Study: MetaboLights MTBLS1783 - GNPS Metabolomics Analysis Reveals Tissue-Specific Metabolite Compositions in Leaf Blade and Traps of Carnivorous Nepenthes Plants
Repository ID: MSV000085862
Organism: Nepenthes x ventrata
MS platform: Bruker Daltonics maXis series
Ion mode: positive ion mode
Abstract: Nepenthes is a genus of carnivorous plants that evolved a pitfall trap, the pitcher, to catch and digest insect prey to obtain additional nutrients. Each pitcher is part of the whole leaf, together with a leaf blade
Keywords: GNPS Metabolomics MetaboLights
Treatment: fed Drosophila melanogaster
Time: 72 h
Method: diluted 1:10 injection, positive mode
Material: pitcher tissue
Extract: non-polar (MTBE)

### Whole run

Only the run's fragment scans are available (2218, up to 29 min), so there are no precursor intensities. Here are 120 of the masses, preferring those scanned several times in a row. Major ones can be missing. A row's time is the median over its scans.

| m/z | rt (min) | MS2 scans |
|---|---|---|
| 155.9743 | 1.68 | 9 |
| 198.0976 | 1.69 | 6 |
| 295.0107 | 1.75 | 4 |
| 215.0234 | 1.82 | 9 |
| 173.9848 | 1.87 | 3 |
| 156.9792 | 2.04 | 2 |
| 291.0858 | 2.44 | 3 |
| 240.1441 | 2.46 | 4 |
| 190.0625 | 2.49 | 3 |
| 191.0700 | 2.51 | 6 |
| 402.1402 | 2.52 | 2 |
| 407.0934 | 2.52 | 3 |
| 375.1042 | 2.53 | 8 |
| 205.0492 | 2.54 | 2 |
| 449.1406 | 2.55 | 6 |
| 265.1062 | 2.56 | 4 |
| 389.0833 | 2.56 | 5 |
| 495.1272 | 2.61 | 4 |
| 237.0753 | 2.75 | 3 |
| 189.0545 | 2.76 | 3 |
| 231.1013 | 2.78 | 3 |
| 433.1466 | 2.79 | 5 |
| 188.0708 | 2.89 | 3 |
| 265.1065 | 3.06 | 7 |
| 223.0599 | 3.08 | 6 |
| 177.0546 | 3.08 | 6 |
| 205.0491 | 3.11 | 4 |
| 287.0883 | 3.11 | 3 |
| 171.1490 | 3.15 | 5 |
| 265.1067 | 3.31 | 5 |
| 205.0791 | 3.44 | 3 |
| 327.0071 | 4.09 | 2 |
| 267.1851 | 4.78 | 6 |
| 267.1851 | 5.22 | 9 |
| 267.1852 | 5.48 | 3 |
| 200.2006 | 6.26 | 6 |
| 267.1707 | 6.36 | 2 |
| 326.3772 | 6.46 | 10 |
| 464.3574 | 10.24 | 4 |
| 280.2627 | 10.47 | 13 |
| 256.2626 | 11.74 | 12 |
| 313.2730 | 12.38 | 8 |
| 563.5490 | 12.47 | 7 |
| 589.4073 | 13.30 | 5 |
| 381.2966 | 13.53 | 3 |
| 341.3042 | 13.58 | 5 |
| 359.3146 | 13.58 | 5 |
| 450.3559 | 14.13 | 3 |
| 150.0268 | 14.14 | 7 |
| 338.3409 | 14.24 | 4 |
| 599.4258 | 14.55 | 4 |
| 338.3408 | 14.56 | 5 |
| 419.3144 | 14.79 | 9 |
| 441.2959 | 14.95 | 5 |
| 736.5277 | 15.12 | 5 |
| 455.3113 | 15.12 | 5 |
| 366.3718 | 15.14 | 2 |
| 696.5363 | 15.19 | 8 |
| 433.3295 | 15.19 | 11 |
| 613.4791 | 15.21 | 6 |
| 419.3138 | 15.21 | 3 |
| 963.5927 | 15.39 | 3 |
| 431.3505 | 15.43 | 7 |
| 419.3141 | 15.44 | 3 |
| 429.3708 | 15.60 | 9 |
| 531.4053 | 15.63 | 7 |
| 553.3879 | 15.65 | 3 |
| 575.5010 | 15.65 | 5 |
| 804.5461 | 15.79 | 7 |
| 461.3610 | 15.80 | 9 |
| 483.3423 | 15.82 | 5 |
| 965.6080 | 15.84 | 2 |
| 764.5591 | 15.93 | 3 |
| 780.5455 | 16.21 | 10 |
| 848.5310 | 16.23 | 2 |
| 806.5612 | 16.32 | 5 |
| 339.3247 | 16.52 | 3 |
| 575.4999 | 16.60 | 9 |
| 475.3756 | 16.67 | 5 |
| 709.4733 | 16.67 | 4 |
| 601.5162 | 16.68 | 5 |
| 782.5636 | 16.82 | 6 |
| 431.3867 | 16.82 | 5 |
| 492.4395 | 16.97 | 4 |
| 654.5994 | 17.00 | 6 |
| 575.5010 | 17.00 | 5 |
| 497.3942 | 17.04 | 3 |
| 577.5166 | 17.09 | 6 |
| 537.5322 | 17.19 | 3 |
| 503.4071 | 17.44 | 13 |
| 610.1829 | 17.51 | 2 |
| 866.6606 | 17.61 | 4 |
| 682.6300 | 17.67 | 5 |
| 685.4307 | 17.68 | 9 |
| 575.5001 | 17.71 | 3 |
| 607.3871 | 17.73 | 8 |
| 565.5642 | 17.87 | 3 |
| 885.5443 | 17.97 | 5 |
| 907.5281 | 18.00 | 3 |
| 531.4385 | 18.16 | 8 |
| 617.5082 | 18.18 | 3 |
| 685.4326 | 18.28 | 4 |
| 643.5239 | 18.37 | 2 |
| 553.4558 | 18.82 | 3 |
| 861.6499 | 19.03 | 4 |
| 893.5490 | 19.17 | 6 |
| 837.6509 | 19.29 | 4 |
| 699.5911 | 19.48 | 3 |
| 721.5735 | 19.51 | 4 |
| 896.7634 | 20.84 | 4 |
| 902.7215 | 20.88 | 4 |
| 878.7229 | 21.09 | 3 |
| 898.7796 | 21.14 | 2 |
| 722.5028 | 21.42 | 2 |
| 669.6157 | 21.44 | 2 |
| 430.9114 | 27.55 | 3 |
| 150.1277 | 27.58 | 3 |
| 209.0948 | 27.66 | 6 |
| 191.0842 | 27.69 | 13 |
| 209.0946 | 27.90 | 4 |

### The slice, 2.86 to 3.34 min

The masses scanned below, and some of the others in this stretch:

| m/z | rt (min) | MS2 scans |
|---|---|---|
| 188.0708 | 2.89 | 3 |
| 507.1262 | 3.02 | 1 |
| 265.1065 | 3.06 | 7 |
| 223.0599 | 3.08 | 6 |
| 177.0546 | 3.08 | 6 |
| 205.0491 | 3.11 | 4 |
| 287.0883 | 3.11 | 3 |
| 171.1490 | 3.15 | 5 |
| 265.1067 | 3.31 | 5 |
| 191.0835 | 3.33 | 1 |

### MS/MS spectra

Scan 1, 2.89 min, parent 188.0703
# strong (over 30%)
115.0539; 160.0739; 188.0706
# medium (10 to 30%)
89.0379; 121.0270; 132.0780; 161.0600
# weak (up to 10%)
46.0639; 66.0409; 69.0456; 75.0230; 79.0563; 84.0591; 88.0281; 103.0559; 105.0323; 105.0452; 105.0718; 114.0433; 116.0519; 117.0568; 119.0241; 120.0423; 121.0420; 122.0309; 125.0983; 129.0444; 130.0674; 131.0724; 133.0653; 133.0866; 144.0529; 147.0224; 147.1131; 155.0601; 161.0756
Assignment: Composition C11H10NO2+; not identified further.
Peak assignments:
- 89.0379 = C7H5+
- 105.0323 = C7H5O+
- 115.0539 = C9H7+
- 120.0423 = C7H6NO+
- 121.0270 = C7H5O2+
- 133.0653 = C9H9O+
- 160.0739 = C10H10NO+
- 161.0600 = C10H9O2+
- 188.0706 = C11H10NO2+ (precursor)

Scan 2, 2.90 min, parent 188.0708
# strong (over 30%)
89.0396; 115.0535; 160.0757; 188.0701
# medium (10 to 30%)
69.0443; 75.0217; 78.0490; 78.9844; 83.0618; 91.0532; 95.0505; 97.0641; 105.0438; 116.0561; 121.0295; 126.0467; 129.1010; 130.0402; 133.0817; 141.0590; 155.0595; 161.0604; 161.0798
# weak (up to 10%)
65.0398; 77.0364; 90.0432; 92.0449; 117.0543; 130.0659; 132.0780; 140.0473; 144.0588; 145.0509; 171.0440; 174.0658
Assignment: Best ion formula, uncertain: C11H10NO2+.
Peak assignments:
- 65.0398 = C5H5+
- 89.0396 = C7H5+
- 91.0532 = C7H7+
- 115.0535 = C9H7+
- 121.0295 = C7H5O2+
- 130.0659 = C9H8N+
- 140.0473 = C10H6N+
- 160.0757 = C10H10NO+
- 161.0604 = C10H9O2+
- 171.0440 = C11H7O2+
- 188.0701 = C11H10NO2+ (precursor)

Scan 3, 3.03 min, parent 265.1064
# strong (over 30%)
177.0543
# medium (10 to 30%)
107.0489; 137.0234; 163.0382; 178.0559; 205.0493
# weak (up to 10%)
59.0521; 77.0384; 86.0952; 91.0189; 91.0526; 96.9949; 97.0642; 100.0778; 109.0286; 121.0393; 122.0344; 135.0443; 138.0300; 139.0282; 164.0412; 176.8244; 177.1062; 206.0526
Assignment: Likely formula C14H16O5 ([M+H]+, ion C14H17O5+).
Peak assignments:
- 77.0384 = C6H5+
- 91.0526 = C7H7+
- 97.0642 = C6H9O+
- 107.0489 = C7H7O+
- 109.0286 = C6H5O2+
- 135.0443 = C8H7O2+
- 137.0234 = C7H5O3+
- 163.0382 = C9H7O3+
- 177.0543 = C10H9O3+
- 205.0493 = C11H9O4+

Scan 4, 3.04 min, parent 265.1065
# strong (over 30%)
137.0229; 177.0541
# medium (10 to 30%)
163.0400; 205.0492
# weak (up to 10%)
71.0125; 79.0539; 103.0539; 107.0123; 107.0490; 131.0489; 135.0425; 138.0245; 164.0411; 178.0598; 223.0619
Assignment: Likely formula C14H16O5 ([M+H]+, ion C14H17O5+).
Peak assignments:
- 71.0125 = C3H3O2+
- 79.0539 = C6H7+
- 103.0539 = C8H7+
- 107.0490 = C7H7O+
- 131.0489 = C9H7O+
- 135.0425 = C8H7O2+
- 137.0229 = C7H5O3+
- 177.0541 = C10H9O3+
- 205.0492 = C11H9O4+

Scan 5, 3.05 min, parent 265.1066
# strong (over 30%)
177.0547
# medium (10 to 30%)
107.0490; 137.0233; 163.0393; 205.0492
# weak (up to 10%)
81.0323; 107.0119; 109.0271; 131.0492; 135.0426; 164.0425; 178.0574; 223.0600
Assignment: Likely formula C14H16O5 ([M+H]+, ion C14H17O5+).
Peak assignments:
- 81.0323 = C5H5O+
- 107.0490 = C7H7O+
- 109.0271 = C6H5O2+
- 131.0492 = C9H7O+
- 135.0426 = C8H7O2+
- 137.0233 = C7H5O3+
- 163.0393 = C9H7O3+
- 177.0547 = C10H9O3+
- 205.0492 = C11H9O4+
- 223.0600 = C11H11O5+

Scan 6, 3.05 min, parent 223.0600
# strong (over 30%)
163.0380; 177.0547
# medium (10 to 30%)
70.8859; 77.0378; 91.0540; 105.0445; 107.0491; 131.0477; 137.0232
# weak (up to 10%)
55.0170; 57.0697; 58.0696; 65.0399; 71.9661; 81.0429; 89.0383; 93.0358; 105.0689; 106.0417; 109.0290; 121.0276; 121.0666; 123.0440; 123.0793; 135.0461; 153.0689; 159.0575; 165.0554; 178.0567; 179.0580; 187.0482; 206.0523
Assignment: Likely formula C11H10O5 ([M+H]+, ion C11H11O5+).
Peak assignments:
- 55.0170 = C3H3O+
- 65.0399 = C5H5+
- 77.0378 = C6H5+
- 89.0383 = C7H5+
- 91.0540 = C7H7+
- 105.0689 = C8H9+
- 107.0491 = C7H7O+
- 109.0290 = C6H5O2+
- 121.0276 = C7H5O2+
- 123.0440 = C7H7O2+
- 123.0793 = C8H11O+
- 131.0477 = C9H7O+
- 137.0232 = C7H5O3+
- 163.0380 = C9H7O3+
- 165.0554 = C9H9O3+
- 177.0547 = C10H9O3+

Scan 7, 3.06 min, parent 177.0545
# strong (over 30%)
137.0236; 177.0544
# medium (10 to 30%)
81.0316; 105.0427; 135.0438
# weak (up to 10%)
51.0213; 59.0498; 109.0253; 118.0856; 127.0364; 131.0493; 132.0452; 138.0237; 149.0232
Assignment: Composition C10H9O3+; not identified further.
Peak assignments:
- 51.0213 = C4H3+
- 81.0316 = C5H5O+
- 131.0493 = C9H7O+
- 135.0438 = C8H7O2+
- 137.0236 = C7H5O3+
- 149.0232 = C8H5O3+
- 177.0544 = C10H9O3+ (precursor)

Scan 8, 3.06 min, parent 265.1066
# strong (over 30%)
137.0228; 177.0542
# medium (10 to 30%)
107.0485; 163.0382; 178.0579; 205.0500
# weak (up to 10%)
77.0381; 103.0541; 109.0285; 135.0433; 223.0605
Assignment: Likely formula C14H16O5 ([M+H]+, ion C14H17O5+).
Peak assignments:
- 77.0381 = C6H5+
- 103.0541 = C8H7+
- 107.0485 = C7H7O+
- 109.0285 = C6H5O2+
- 135.0433 = C8H7O2+
- 137.0228 = C7H5O3+
- 163.0382 = C9H7O3+
- 177.0542 = C10H9O3+
- 205.0500 = C11H9O4+
- 223.0605 = C11H11O5+

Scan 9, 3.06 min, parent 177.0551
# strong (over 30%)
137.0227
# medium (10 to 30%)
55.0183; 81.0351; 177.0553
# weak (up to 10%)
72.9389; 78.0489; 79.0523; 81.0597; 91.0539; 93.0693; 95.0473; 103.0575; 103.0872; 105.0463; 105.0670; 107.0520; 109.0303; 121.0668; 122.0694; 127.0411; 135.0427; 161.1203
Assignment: Likely formula C10H8O3 ([M+H]+, ion C10H9O3+). A better scan would help confirm this.
Possible structures for C10H8O3 [M+H]+ (probability):
- 4-(furan-3-yl)-5-methylfuran-2-carbaldehyde, Cc1oc(C=O)cc1-c1ccoc1, p=0.13
- 4-(furan-2-yl)benzene-1,3-diol, Oc1ccc(-c2ccco2)c(O)c1, p=0.07
- 5-hydroxy-2-methylchromone, Cc1cc(=O)c2c(O)cccc2o1, p=0.04
- other, p=0.76
Peak assignments:
- 55.0183 = C3H3O+
- 79.0523 = C6H7+
- 91.0539 = C7H7+
- 93.0693 = C7H9+
- 95.0473 = C6H7O+
- 135.0427 = C8H7O2+
- 137.0227 = C7H5O3+
- 177.0553 = C10H9O3+ (precursor)

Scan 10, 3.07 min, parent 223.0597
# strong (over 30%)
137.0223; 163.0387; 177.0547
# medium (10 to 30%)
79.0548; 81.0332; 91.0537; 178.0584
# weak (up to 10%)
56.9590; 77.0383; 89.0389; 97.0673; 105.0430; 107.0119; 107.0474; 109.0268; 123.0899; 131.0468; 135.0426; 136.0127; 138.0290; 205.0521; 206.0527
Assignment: Likely formula C11H10O5 ([M+H]+, ion C11H11O5+).
Peak assignments:
- 77.0383 = C6H5+
- 79.0548 = C6H7+
- 81.0332 = C5H5O+
- 89.0389 = C7H5+
- 91.0537 = C7H7+
- 107.0474 = C7H7O+
- 109.0268 = C6H5O2+
- 135.0426 = C8H7O2+
- 137.0223 = C7H5O3+
- 163.0387 = C9H7O3+
- 177.0547 = C10H9O3+

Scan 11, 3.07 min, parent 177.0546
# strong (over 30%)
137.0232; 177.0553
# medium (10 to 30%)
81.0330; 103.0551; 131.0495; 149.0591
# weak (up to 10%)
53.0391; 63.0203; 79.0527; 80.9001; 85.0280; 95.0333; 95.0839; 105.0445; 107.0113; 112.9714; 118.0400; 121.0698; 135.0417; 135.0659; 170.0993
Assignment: Composition C10H9O3+; not identified further.
Peak assignments:
- 53.0391 = C4H5+
- 79.0527 = C6H7+
- 81.0330 = C5H5O+
- 85.0280 = C4H5O2+
- 103.0551 = C8H7+
- 131.0495 = C9H7O+
- 137.0232 = C7H5O3+
- 149.0591 = C9H9O2+
- 177.0553 = C10H9O3+ (precursor)

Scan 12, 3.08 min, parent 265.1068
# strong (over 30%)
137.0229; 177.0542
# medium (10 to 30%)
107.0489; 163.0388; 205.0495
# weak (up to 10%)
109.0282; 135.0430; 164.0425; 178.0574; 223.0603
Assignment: Likely formula C14H16O5 ([M+H]+, ion C14H17O5+).
Peak assignments:
- 107.0489 = C7H7O+
- 109.0282 = C6H5O2+
- 135.0430 = C8H7O2+
- 137.0229 = C7H5O3+
- 163.0388 = C9H7O3+
- 177.0542 = C10H9O3+
- 205.0495 = C11H9O4+
- 223.0603 = C11H11O5+

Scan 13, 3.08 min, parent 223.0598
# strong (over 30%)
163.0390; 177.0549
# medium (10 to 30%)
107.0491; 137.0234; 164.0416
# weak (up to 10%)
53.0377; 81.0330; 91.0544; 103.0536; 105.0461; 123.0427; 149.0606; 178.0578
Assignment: Likely formula C11H10O5 ([M+H]+, ion C11H11O5+).
Peak assignments:
- 53.0377 = C4H5+
- 81.0330 = C5H5O+
- 91.0544 = C7H7+
- 103.0536 = C8H7+
- 107.0491 = C7H7O+
- 123.0427 = C7H7O2+
- 137.0234 = C7H5O3+
- 149.0606 = C9H9O2+
- 163.0390 = C9H7O3+
- 177.0549 = C10H9O3+

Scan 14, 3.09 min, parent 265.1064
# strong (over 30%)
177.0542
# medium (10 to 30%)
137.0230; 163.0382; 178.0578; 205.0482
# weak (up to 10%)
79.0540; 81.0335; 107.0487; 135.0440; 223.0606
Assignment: Likely formula C14H16O5 ([M+H]+, ion C14H17O5+).
Peak assignments:
- 79.0540 = C6H7+
- 81.0335 = C5H5O+
- 107.0487 = C7H7O+
- 135.0440 = C8H7O2+
- 137.0230 = C7H5O3+
- 163.0382 = C9H7O3+
- 177.0542 = C10H9O3+
- 205.0482 = C11H9O4+
- 223.0606 = C11H11O5+

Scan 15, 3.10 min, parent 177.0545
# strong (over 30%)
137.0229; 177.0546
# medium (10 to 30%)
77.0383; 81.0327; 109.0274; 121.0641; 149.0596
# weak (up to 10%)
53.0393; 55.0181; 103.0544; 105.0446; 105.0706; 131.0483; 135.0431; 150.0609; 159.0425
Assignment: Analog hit: 4,7-Dihydroxycoumarin | O=c1cc(O)c2ccc(O)cc2o1 | [M+H]+ | delta -1.9793 | +CH2 -O. Likely C10H8O3, observed as [M+H]+. The link is tentative.
Peak assignments:
- 53.0393 = C4H5+
- 55.0181 = C3H3O+
- 77.0383 = C6H5+
- 81.0327 = C5H5O+
- 103.0544 = C8H7+
- 105.0706 = C8H9+
- 109.0274 = C6H5O2+
- 121.0641 = C8H9O+
- 135.0431 = C8H7O2+
- 137.0229 = C7H5O3+
- 177.0546 = C10H9O3+ (precursor)

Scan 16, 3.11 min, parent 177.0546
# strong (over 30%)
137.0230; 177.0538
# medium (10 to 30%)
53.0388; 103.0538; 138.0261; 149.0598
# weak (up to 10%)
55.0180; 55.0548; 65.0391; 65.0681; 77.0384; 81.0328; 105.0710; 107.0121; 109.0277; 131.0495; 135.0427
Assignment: Composition C10H9O3+; not identified further.
Peak assignments:
- 53.0388 = C4H5+
- 55.0180 = C3H3O+
- 65.0391 = C5H5+
- 77.0384 = C6H5+
- 81.0328 = C5H5O+
- 103.0538 = C8H7+
- 105.0710 = C8H9+
- 109.0277 = C6H5O2+
- 131.0495 = C9H7O+
- 135.0427 = C8H7O2+
- 137.0230 = C7H5O3+
- 149.0598 = C9H9O2+
- 177.0538 = C10H9O3+ (precursor)

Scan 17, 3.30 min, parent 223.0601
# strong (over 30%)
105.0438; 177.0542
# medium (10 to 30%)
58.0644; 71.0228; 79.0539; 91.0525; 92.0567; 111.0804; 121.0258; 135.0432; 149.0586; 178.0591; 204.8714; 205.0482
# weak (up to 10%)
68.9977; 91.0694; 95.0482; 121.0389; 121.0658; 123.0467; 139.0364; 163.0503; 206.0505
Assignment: Best ion formula, uncertain: C11H11O5+.
Peak assignments:
- 68.9977 = C3HO2+
- 79.0539 = C6H7+
- 91.0525 = C7H7+
- 95.0482 = C6H7O+
- 121.0658 = C8H9O+
- 135.0432 = C8H7O2+
- 149.0586 = C9H9O2+
- 177.0542 = C10H9O3+
- 205.0482 = C11H9O4+

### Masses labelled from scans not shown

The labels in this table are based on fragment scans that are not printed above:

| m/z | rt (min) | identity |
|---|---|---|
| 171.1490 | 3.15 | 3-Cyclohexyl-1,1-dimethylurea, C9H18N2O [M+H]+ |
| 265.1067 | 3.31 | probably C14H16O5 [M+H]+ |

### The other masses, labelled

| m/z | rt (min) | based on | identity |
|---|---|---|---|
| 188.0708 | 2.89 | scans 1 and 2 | C11H10NO2+ |
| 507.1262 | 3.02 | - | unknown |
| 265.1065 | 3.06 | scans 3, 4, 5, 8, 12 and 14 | probably C14H16O5 [M+H]+ |
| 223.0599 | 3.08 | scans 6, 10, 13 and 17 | probably C11H10O5 [M+H]+ |
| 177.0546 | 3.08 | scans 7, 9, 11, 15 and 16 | probably C10H8O3 [M+H]+ |
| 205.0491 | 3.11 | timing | probably [M+H-H2O]+ of the molecule that gives 223.0599 (C11H10O5) |
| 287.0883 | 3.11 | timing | probably [M+Na]+ of the molecule that gives 265.1065 (C14H16O5) |
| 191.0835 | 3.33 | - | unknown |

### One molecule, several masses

- At 3.06 min, 2 masses probably come from one molecule, C14H16O5: 265.1065 [M+H]+ and 287.0883 [M+Na]+.
- At 3.08 min, 2 masses probably come from one molecule, C11H10O5: 223.0599 [M+H]+ and 205.0491 [M+H-H2O]+.